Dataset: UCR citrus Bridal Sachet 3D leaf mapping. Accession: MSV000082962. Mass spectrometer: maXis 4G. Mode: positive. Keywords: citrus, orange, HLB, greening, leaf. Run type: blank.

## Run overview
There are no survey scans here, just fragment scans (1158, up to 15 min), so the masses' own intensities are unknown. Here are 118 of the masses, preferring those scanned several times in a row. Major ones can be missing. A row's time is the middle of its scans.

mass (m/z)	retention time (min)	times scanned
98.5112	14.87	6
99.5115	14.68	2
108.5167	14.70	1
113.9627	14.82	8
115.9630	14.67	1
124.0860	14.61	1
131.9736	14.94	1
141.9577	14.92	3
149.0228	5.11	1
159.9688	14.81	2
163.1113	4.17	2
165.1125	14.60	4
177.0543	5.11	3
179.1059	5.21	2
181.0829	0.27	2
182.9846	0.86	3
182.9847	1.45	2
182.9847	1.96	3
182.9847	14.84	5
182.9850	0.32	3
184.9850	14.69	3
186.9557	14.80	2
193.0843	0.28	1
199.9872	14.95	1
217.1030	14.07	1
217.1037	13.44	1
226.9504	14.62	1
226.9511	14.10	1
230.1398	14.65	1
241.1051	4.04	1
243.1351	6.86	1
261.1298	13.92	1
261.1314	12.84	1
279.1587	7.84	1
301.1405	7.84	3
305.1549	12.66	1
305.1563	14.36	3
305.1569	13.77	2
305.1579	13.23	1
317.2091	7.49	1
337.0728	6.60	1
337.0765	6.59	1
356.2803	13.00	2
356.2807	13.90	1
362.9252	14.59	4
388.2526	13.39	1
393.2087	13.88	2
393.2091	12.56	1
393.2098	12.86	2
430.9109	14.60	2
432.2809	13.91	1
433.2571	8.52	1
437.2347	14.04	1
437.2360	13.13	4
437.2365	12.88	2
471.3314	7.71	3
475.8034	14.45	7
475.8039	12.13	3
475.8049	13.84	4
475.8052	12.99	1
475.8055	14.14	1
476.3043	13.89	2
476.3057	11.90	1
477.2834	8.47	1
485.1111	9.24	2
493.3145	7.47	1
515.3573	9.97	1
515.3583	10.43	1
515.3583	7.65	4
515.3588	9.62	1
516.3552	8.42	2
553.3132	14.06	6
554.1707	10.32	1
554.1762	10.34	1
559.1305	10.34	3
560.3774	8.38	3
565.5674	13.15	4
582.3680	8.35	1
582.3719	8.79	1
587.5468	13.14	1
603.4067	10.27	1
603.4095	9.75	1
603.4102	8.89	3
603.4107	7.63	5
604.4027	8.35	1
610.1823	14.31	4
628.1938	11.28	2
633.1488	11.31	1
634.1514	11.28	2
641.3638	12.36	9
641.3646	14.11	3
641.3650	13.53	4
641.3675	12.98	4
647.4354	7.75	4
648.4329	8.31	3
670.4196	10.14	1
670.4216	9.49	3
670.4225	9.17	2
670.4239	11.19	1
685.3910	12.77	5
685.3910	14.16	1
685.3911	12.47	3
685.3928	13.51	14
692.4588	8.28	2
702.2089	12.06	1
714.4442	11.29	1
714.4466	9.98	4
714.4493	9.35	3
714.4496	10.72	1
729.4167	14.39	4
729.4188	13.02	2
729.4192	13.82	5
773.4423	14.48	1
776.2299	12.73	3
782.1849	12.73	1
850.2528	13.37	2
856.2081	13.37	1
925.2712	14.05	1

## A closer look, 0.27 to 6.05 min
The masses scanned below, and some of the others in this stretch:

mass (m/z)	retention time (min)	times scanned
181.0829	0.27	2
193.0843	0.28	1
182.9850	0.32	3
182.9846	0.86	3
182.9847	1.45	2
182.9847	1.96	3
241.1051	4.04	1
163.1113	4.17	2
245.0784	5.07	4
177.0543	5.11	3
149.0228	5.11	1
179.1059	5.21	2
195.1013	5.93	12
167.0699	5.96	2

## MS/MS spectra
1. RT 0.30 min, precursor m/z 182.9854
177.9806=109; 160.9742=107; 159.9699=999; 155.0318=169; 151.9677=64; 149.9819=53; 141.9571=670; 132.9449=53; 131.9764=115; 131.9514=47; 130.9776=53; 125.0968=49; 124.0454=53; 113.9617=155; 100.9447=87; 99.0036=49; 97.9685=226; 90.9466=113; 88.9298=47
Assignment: Reads as inorganic or metal-containing ion. Confidence 0.80.

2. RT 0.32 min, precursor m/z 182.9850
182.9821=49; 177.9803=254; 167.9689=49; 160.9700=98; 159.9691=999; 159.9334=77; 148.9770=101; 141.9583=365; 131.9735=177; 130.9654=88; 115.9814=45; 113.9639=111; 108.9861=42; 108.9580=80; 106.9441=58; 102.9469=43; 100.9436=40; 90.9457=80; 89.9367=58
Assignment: Reads as inorganic or metal-containing ion. Confidence 0.80.

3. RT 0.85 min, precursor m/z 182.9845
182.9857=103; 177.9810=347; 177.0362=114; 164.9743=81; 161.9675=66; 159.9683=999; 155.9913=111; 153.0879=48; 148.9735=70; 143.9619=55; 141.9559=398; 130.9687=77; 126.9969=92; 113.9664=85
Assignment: Reads as inorganic or metal-containing ion. Confidence 0.80.

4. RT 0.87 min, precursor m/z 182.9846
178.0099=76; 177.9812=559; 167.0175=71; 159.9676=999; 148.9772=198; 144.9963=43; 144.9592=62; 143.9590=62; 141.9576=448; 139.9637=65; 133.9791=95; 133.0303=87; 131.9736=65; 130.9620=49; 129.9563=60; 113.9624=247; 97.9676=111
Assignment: Reads as inorganic or metal-containing ion. Confidence 0.80.

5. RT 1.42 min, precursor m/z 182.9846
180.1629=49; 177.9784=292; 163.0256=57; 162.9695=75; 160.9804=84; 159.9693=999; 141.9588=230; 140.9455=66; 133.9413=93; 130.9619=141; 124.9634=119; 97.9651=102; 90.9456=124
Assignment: Reads as inorganic or metal-containing ion. Confidence 0.80.

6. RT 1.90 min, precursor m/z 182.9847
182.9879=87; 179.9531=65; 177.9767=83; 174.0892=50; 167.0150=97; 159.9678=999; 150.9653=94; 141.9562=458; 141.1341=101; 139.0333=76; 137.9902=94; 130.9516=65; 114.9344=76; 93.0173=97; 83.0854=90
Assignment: Reads as inorganic or metal-containing ion. Confidence 0.80.

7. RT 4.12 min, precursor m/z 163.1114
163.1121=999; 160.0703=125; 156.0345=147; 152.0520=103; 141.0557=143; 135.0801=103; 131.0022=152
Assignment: Mass differences fit C2H4 to 135.0801. Ion formula probably C11H15O+. This scan alone may not settle the call.

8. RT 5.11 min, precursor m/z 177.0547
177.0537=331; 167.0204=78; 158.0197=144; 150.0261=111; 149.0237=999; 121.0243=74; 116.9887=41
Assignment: Mass differences fit C2H4 to 149.0237. [M+H-H2O]+ of C10H10O4; best candidate, uncertain: Monoethyl phthalate, CCOC(=O)c1ccccc1C(=O)O. Confidence 0.54.
Possible structures for C10H10O4 [M+H-H2O]+ (probability): Monoethyl phthalate, CCOC(=O)c1ccccc1C(=O)O (0.54); something else (0.46)

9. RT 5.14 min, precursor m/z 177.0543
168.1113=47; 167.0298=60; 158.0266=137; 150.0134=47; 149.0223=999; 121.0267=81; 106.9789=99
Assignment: The ion is C10H9O3+. Confidence 0.99.
Possible structures (probability): Dimethyl phthalate, COC(=O)c1ccccc1C(=O)OC as [M+H-H2O]+ (0.26); 1a-methyl-7aH-oxireno[2,3-b]chromen-7-one, CC12Oc3ccccc3C(=O)C1O2 as [M+H]+ (0.04); something else (0.70)

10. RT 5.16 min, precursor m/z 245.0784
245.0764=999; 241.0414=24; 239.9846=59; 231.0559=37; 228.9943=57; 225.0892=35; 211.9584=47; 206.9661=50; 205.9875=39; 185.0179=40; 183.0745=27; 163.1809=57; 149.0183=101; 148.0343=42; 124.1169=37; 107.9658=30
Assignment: Ion formula probably C12H14NaO4+.

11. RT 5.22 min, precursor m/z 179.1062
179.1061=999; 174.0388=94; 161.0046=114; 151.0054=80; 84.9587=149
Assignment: Ion formula probably C11H15O2+. This scan alone may not settle the call.

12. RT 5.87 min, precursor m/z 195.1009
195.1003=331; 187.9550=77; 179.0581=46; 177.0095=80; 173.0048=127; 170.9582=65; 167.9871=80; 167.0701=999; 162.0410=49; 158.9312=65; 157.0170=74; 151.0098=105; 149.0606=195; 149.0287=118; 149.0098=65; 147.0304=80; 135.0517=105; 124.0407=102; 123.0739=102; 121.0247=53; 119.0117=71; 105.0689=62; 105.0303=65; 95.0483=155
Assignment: Mass differences fit C2H4 to 167.0701. C11H15O3+; most likely C11H14O3 as [M+H]+. No structure assigned. Confidence 0.82.

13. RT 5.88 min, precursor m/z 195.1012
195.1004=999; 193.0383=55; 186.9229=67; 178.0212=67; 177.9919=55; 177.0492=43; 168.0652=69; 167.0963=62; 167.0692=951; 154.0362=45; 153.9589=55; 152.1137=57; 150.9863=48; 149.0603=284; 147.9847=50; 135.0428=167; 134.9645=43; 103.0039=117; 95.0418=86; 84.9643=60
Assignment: Mass differences fit C2H4 to 167.0692, C2H6O to 149.0603. Ion formula probably C11H15O3+. Confidence 0.70.
Possible structures for C11H14O3 [M+H]+ (probability): ethyl 3-oxotricyclo[3.3.0.02,8]octane-1-carboxylate, CCOC(=O)C12C3CCC1C2C(=O)C3 (0.06); ethyl 3-ethyl-4-hydroxybenzoate, CCOC(=O)c1ccc(O)c(CC)c1 (0.05); CCOC(=O)C1C2C3CC(=O)C(C3)C12 (0.04); something else (0.85)

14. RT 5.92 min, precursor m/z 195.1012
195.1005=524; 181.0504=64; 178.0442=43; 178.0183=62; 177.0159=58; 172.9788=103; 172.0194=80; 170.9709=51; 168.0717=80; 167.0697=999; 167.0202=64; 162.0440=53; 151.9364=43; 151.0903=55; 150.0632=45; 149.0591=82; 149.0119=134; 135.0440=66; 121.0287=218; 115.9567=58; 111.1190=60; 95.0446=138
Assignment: C11H15O3+; most likely C11H14O3 as [M+H]+. No structure assigned. Confidence 0.90.
Possible structures for C11H14O3 [M+H]+ (probability): Butyl paraben, CCCCOC(=O)c1ccc(O)cc1 (0.24); something else (0.76)

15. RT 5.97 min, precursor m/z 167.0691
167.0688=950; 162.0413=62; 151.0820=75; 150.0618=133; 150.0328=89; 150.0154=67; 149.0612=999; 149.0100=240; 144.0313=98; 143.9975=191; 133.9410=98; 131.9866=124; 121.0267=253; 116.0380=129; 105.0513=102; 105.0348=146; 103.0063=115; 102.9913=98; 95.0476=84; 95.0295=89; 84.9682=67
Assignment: Mass differences fit C2H6O to 121.0267. Ion formula probably C9H11O3+. This scan alone may not settle the call.

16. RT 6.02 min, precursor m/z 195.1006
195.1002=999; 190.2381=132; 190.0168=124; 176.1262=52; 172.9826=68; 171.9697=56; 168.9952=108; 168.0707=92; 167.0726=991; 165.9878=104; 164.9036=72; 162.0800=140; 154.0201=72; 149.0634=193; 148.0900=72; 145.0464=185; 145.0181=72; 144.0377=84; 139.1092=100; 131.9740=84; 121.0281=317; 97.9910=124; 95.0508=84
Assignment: C11H15O3+; most likely C11H14O3 as [M+H]+. No structure assigned. Much of the strong signal is not assigned to this ion.

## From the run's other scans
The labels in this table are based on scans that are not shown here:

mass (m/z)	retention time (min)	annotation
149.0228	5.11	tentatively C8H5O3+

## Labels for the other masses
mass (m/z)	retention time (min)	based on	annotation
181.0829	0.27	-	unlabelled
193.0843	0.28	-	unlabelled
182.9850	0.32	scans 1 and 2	probably an inorganic or metal-containing ion
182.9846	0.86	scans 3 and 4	probably an inorganic or metal-containing ion
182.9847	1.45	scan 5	probably an inorganic or metal-containing ion
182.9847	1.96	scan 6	probably an inorganic or metal-containing ion
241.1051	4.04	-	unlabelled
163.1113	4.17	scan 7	tentatively C11H15O+
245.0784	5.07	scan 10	tentatively C12H14NaO4+
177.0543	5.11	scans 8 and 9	tentatively Monoethyl phthalate, C10H10O4 [M+H-H2O]+, usually a lab contaminant
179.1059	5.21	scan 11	tentatively C11H15O2+
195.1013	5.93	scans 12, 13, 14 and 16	probably C11H14O3 [M+H]+
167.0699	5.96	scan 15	tentatively C9H11O3+